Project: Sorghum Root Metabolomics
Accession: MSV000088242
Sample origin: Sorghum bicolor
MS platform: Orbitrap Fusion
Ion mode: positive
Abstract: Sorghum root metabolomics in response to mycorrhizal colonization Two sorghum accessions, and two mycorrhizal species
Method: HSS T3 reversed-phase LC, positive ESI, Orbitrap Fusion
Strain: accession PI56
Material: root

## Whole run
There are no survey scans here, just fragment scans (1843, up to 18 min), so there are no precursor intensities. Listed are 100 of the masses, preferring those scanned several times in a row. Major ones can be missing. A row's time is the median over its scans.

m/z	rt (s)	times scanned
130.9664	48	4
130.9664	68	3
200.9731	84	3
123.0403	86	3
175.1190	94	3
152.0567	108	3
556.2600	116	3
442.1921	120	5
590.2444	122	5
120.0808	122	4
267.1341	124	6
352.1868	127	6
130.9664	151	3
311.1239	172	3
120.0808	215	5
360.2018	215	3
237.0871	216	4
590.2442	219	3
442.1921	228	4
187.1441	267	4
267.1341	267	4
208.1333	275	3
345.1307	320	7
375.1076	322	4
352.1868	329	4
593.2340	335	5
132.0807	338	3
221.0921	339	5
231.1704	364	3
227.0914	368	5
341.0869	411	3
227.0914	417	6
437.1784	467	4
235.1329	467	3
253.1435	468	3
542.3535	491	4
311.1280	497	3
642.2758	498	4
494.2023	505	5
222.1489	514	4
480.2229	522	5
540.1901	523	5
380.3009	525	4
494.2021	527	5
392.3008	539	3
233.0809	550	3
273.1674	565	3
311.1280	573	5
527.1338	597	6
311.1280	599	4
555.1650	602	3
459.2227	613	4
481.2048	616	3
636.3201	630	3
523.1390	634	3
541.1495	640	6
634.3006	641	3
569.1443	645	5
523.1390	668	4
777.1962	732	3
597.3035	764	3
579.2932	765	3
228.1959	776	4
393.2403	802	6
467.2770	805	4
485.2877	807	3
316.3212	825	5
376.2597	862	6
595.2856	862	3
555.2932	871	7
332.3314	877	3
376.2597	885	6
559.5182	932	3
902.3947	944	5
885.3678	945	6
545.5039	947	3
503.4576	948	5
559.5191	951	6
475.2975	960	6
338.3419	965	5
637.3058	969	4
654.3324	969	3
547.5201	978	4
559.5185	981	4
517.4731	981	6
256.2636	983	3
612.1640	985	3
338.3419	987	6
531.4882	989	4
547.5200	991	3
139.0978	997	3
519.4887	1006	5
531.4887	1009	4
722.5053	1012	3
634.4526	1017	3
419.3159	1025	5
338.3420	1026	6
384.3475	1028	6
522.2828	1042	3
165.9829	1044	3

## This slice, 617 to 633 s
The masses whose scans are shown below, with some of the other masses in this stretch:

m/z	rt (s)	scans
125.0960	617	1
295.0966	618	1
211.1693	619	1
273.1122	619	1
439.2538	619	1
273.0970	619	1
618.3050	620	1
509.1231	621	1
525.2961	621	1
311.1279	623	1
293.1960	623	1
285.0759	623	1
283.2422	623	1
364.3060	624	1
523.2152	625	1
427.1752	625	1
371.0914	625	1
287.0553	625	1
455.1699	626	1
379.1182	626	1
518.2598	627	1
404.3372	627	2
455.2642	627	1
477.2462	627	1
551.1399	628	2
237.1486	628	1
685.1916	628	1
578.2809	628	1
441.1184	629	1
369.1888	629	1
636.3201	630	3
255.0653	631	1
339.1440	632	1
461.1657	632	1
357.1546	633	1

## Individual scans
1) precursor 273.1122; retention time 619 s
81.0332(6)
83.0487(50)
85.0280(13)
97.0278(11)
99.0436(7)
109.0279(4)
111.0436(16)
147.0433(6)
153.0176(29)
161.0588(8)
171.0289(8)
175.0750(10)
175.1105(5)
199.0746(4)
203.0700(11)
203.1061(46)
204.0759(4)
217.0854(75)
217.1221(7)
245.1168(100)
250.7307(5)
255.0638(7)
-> Ion formula C16H17O4+; adduct and structure open.
Peak assignments: m/z 81.0332 C5H5O+; m/z 83.0487 C5H7O+; m/z 85.0280 C4H5O2+; m/z 97.0278 C5H5O2+; m/z 99.0436 C5H7O2+; m/z 109.0279 C6H5O2+; m/z 111.0436 C6H7O2+; m/z 147.0433 C9H7O2+; m/z 153.0176 C7H5O4+; m/z 161.0588 C10H9O2+; m/z 175.0750 C11H11O2+; m/z 175.1105 C12H15O+; m/z 203.0700 C12H11O3+; m/z 203.1061 C13H15O2+; m/z 217.0854 C13H13O3+; m/z 217.1221 C14H17O2+; m/z 245.1168 C15H17O3+

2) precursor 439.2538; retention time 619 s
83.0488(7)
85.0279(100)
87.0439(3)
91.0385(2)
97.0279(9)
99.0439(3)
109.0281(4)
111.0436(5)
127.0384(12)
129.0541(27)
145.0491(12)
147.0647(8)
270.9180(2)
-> C20H39O10+; most likely C20H38O10 as [M+H]+. No structure assigned. Likely class: Fatty Acyls.
Peak assignments: m/z 83.0488 C5H7O+; m/z 85.0279 C4H5O2+; m/z 97.0279 C5H5O2+; m/z 111.0436 C6H7O2+; m/z 127.0384 C6H7O3+; m/z 129.0541 C6H9O3+; m/z 145.0491 C6H9O4+; m/z 147.0647 C6H11O4+
Chance of each structure for C20H38O10 [M+H]+: CCCCCCCCOC1OC(CO)C(O)C(O)C1OC1OC(C)C(O)C(O)C1O 0.11; CCCCCCCCOC1OC(CO)C(OC2OC(C)C(O)C(O)C2O)C(O)C1O 0.04; CCCCCCCCOC1OC(COC2OC(C)C(O)C(O)C2O)C(O)C(O)C1O 0.04; CCCCCCCCOC1OC(CO)C(O)C(OC2OC(C)C(O)C(O)C2O)C1O 0.03; not listed 0.78

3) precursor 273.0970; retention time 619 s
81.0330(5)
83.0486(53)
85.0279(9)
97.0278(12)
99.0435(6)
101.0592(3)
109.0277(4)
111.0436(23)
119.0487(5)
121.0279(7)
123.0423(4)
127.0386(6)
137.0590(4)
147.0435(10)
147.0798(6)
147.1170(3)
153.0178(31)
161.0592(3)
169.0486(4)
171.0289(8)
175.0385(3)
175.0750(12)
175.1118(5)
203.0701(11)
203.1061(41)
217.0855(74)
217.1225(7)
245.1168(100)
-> Neutral losses: C6H10O5 to 111.0436. Small ions: 127.0386 C6H7O3+, 111.0436 C6H7O2+, 99.0435 C5H7O2+, 97.0278 C5H5O2+, 85.0279 C4H5O2+, 83.0486 C5H7O+, 81.0330 C5H5O+. No formula scored well. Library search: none.

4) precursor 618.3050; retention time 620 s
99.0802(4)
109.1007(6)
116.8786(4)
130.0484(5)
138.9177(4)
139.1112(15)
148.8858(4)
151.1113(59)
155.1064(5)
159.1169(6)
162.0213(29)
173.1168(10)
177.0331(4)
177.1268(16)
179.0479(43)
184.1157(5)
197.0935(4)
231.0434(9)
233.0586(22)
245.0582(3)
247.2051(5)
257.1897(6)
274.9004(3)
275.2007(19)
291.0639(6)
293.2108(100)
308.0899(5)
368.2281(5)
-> C28H48N3O10S+; most likely C28H47N3O10S as [M+H]+. No structure assigned. Likely class: Carboxylic acids and derivatives.
Peak assignments: m/z 99.0802 C6H11O+; m/z 109.1007 C8H13+; m/z 139.1112 C9H15O+; m/z 151.1113 C10H15O+; m/z 155.1064 C9H15O2+; m/z 159.1169 C12H15+; m/z 162.0213 C5H8NO3S+; m/z 173.1168 C9H17O3+; m/z 177.1268 C12H17O+; m/z 184.1157 C10H18NS+; m/z 247.2051 C17H27O+; m/z 257.1897 C18H25O+; m/z 293.2108 C18H29O3+
Chance of each structure for C28H47N3O10S [M+H]+: CCCCCC(=O)C=CC(SCC(NC(=O)CCC(N)C(=O)O)C(=O)NCC(=O)O)C(O)CCCCCCCC(=O)O (in silico) 0.13; CCCCCC(=O)CC(SCC(NC(=O)CCC(N)C(=O)O)C(=O)NCC(=O)O)C1OC1CCCCCCCC(=O)O (in silico) 0.03; not listed 0.84

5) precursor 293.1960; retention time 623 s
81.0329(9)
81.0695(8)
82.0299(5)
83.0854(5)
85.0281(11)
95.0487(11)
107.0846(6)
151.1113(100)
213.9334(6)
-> Tentatively Octyl beta-D-glucopyranoside, CCCCCCCCOC1OC(CO)C(O)C(O)C1O or a related isomer (C14H28O6, [M+H]+).
Peak assignments: m/z 81.0329 C5H5O+; m/z 81.0695 C6H9+; m/z 83.0854 C6H11+; m/z 85.0281 C4H5O2+; m/z 95.0487 C6H7O+; m/z 107.0846 C8H11+; m/z 151.1113 C10H15O+
Chance of each structure for C14H28O6 [M+H]+: Octyl beta-D-glucopyranoside, CCCCCCCCOC1OC(CO)C(O)C(O)C1O 0.16; not listed 0.84

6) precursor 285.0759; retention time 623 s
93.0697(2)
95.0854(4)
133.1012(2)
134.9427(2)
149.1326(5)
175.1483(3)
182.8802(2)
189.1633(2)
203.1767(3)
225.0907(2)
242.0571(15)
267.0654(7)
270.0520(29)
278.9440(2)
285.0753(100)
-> Tentatively Acacetin, COc1ccc(-c2cc(=O)c3c(O)cc(O)cc3o2)cc1 or a related isomer (C16H12O5, [M+H]+).
Peak assignments: m/z 242.0571 C14H10O4+•; m/z 270.0520 C15H10O5+•; m/z 285.0753 precursor
Chance of each structure for C16H12O5 [M+H]+: Acacetin, COc1ccc(-c2cc(=O)c3c(O)cc(O)cc3o2)cc1 0.20; Genkwanin, COc1cc(O)c2c(=O)cc(-c3ccc(O)cc3)oc2c1 0.08; not listed 0.72

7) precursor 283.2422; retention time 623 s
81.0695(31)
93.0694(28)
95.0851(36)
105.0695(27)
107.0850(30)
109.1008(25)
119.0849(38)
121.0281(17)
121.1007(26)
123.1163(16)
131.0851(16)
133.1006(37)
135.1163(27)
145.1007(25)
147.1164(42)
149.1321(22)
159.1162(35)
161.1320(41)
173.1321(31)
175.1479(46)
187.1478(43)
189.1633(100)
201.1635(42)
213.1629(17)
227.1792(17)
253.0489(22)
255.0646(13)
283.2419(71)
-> Ion formula C21H31+; adduct and structure open.
Peak assignments: m/z 81.0695 C6H9+; m/z 93.0694 C7H9+; m/z 95.0851 C7H11+; m/z 105.0695 C8H9+; m/z 107.0850 C8H11+; m/z 109.1008 C8H13+; m/z 119.0849 C9H11+; m/z 121.1007 C9H13+; m/z 123.1163 C9H15+; m/z 131.0851 C10H11+; m/z 133.1006 C10H13+; m/z 135.1163 C10H15+; m/z 145.1007 C11H13+; m/z 147.1164 C11H15+; m/z 149.1321 C11H17+; m/z 159.1162 C12H15+; m/z 161.1320 C12H17+; m/z 173.1321 C13H17+; m/z 175.1479 C13H19+; m/z 187.1478 C14H19+; m/z 189.1633 C14H21+; m/z 201.1635 C15H21+; m/z 213.1629 C16H21+; m/z 227.1792 C17H23+; m/z 283.2419 precursor
Chance of each structure: C=CC1CCC2C3C(O)CC4CC(O)CCC4(C)C3CCC12C as [M+H-2H2O]+ 0.23; C=CC1CCC2C3CCC4CC(O)CCC4(C)C3CC(O)C12C as [M+H-2H2O]+ 0.07; C=CC1CCC2C(=CC=C3CCCCC3=C)CCCC12C as [M+H]+ 0.05; not listed 0.65

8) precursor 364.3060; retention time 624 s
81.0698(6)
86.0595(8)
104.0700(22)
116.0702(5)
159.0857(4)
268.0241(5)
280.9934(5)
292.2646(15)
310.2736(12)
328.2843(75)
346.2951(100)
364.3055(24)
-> C19H42NO5+; most likely C19H41NO5 as [M+H]+. No structure assigned.

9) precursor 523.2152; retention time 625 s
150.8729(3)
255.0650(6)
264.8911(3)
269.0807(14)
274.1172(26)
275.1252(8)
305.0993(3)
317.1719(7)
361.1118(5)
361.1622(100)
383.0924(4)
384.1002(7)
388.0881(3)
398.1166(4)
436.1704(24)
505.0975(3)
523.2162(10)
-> Tentative composition C24H36NaO11+.
Peak assignments: m/z 255.0650 C15H11O4+; m/z 269.0807 C16H13O4+; m/z 274.1172 C14H19NaO4+•; m/z 275.1252 C14H20NaO4+; m/z 317.1719 C17H26NaO4+; m/z 361.1118 C15H21O10+; m/z 361.1622 C20H25O6+; m/z 436.1704 C22H28O9+•; m/z 523.2162 precursor

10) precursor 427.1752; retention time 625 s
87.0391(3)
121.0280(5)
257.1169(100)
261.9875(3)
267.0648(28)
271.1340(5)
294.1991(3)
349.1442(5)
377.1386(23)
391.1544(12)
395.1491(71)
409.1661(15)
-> Ion formula C24H27O7+; adduct and structure open.
Peak assignments: m/z 121.0280 C7H5O2+; m/z 257.1169 C16H17O3+; m/z 267.0648 C16H11O4+
Chance of each structure for C24H26O7 [M+H]+: COC(=O)C1(CC=C(C)C)OC(C)(C)C2CC(=O)C=C3C(=O)c4c(O)cccc4OC321 0.14; not listed 0.86

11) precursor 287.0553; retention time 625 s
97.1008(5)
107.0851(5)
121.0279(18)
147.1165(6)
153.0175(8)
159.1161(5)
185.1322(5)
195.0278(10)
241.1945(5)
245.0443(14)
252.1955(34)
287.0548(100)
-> Ion formula C15H11O6+; adduct and structure open.

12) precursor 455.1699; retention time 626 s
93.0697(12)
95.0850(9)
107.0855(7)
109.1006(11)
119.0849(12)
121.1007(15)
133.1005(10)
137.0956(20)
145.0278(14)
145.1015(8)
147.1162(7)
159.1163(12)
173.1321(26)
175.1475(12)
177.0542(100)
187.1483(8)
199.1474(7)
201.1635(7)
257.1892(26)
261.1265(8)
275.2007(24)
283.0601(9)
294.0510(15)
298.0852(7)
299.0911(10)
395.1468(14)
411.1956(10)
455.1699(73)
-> Tentative composition C25H27O8+. May be an in-source fragment.
Peak assignments: m/z 93.0697 C7H9+; m/z 95.0850 C7H11+; m/z 107.0855 C8H11+; m/z 109.1006 C8H13+; m/z 119.0849 C9H11+; m/z 121.1007 C9H13+; m/z 133.1005 C10H13+; m/z 137.0956 C9H13O+; m/z 145.0278 C9H5O2+; m/z 145.1015 C11H13+; m/z 147.1162 C11H15+; m/z 159.1163 C12H15+; m/z 173.1321 C13H17+; m/z 175.1475 C13H19+; m/z 177.0542 C10H9O3+; m/z 187.1483 C14H19+; m/z 199.1474 C15H19+; m/z 201.1635 C15H21+; m/z 261.1265 C19H17O+; m/z 283.0601 C16H11O5+; m/z 294.0510 C17H10O5+•; m/z 299.0911 C17H15O5+; m/z 395.1468 C23H23O6+; m/z 455.1699 precursor

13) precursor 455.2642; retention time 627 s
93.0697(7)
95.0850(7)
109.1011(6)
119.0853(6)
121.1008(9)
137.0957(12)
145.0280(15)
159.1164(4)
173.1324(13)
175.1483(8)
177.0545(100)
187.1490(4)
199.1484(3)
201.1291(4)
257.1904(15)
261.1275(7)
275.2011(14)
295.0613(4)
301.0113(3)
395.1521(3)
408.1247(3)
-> Tentative composition C24H39O8+.
Peak assignments: m/z 93.0697 C7H9+; m/z 95.0850 C7H11+; m/z 109.1011 C8H13+; m/z 119.0853 C9H11+; m/z 121.1008 C9H13+; m/z 137.0957 C9H13O+; m/z 145.0280 C9H5O2+; m/z 173.1324 C13H17+; m/z 175.1483 C13H19+; m/z 177.0545 C10H9O3+

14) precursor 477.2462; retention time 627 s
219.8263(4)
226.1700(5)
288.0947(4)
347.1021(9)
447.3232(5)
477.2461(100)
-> Tentative composition C24H38NaO8+. This ion alone may not settle the call.

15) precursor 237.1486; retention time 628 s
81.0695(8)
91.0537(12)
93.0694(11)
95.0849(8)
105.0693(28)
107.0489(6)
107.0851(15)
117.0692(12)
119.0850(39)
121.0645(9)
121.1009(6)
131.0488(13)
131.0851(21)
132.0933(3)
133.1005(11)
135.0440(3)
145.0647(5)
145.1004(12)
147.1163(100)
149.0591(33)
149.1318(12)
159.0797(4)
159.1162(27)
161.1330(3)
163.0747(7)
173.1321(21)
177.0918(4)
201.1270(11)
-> C14H21O3+; most likely C14H20O3 as [M+H]+. No structure assigned.
Peak assignments: m/z 81.0695 C6H9+; m/z 91.0537 C7H7+; m/z 93.0694 C7H9+; m/z 95.0849 C7H11+; m/z 105.0693 C8H9+; m/z 107.0489 C7H7O+; m/z 107.0851 C8H11+; m/z 117.0692 C9H9+; m/z 119.0850 C9H11+; m/z 121.0645 C8H9O+; m/z 121.1009 C9H13+; m/z 131.0851 C10H11+; m/z 133.1005 C10H13+; m/z 145.1004 C11H13+; m/z 147.1163 C11H15+; m/z 149.0591 C9H9O2+; m/z 149.1318 C11H17+; m/z 159.0797 C11H11O+; m/z 159.1162 C12H15+; m/z 163.0747 C10H11O2+; m/z 173.1321 C13H17+; m/z 201.1270 C14H17O+

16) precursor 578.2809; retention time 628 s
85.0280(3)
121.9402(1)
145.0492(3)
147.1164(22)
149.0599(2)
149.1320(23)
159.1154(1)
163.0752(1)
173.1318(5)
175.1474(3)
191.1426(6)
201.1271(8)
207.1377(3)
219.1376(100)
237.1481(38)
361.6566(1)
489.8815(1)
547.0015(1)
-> C26H44NO13+; most likely C26H40O13 as [M+NH4]+. No structure assigned.
Peak assignments: m/z 147.1164 C11H15+; m/z 149.1320 C11H17+; m/z 173.1318 C13H17+; m/z 191.1426 C13H19O+; m/z 201.1271 C14H17O+; m/z 219.1376 C14H19O2+; m/z 237.1481 C14H21O3+

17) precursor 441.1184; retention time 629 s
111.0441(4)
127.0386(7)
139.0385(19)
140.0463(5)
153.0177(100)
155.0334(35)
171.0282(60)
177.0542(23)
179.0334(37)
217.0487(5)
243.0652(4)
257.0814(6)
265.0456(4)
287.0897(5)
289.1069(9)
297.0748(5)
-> C23H21O9+; most likely C23H20O9 as [M+H]+. No structure assigned.
Peak assignments: m/z 111.0441 C6H7O2+; m/z 127.0386 C6H7O3+; m/z 139.0385 C7H7O3+; m/z 153.0177 C7H5O4+; m/z 155.0334 C7H7O4+; m/z 171.0282 C7H7O5+; m/z 177.0542 C10H9O3+; m/z 179.0334 C9H7O4+; m/z 217.0487 C12H9O4+; m/z 243.0652 C14H11O4+; m/z 287.0897 C16H15O5+; m/z 289.1069 C16H17O5+; m/z 297.0748 C17H13O5+

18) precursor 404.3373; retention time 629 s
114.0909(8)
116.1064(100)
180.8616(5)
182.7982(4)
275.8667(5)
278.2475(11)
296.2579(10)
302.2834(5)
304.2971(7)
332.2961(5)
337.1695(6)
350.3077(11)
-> Small ions: 116.1064 C6H14NO+, 114.0909 C6H12NO+. Candidate ion formulas, none certain: C22H46NO5+ 0.38. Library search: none.

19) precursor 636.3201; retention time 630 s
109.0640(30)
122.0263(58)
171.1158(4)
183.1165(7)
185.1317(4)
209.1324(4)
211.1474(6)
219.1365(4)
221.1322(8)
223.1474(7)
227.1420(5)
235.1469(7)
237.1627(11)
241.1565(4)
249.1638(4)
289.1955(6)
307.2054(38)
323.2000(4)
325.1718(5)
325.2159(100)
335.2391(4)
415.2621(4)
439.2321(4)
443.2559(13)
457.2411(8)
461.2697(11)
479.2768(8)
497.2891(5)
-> C33H50NO9S+; most likely C33H49NO9S as [M+H]+. No structure assigned.
Peak assignments: m/z 109.0640 C7H9O+; m/z 122.0263 C3H8NO2S+; m/z 171.1158 C13H15+; m/z 183.1165 C14H15+; m/z 211.1474 C16H19+; m/z 219.1365 C14H19O2+; m/z 221.1322 C17H17+; m/z 223.1474 C17H19+; m/z 227.1420 C16H19O+; m/z 235.1469 C18H19+; m/z 237.1627 C18H21+; m/z 249.1638 C19H21+; m/z 307.2054 C22H27O+; m/z 325.2159 C22H29O2+; m/z 443.2559 C30H35O3+; m/z 457.2411 C23H37O9+; m/z 461.2697 C27H41O4S+; m/z 479.2768 C30H39O5+; m/z 497.2891 C30H41O6+

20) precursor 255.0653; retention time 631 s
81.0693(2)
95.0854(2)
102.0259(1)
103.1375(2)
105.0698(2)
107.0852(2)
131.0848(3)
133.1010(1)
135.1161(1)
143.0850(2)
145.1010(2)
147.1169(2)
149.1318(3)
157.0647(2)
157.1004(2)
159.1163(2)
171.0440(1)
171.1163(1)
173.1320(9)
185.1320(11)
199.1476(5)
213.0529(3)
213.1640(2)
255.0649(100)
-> Tentative composition C15H11O4+. May be an in-source fragment.

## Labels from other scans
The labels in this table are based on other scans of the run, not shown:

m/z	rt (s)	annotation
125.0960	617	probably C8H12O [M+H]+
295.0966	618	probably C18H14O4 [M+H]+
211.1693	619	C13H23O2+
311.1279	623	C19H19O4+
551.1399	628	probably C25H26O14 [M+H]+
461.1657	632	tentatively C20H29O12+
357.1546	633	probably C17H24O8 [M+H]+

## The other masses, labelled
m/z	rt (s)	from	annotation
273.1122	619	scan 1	C16H17O4+
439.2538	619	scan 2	probably C20H38O10 [M+H]+
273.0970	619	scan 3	unknown
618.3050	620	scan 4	probably C28H47N3O10S [M+H]+
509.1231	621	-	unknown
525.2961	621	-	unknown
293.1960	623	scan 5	tentatively Octyl beta-D-glucopyranoside or an isomer, C14H28O6 [M+H]+, usually a lab contaminant
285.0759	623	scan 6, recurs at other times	tentatively Acacetin or an isomer, C16H12O5 [M+H]+ (perhaps background, or a peak's tail)
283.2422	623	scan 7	C21H31+
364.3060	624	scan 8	probably C19H41NO5 [M+H]+
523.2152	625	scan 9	tentatively C24H36NaO11+
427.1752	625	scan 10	C24H27O7+
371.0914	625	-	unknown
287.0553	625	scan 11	probably C15H11O6+
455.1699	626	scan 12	tentatively C25H27O8+
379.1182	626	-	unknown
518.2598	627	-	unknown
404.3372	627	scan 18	unknown
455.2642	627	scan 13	tentatively C24H39O8+
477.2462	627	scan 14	tentatively C24H38NaO8+
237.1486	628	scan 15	probably C14H20O3 [M+H]+
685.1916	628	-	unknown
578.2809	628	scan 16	probably C26H40O13 [M+NH4]+
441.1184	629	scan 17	probably C23H20O9 [M+H]+
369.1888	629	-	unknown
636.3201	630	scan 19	probably C33H49NO9S [M+H]+
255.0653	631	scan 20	tentatively C15H11O4+
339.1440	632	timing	probably [M+H-H2O]+ of the molecule that gives 357.1546 (C17H24O8)

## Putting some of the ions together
- At 633 s, 2 masses probably come from one molecule, C17H24O8: 357.1546 [M+H]+ and 339.1440 [M+H-H2O]+.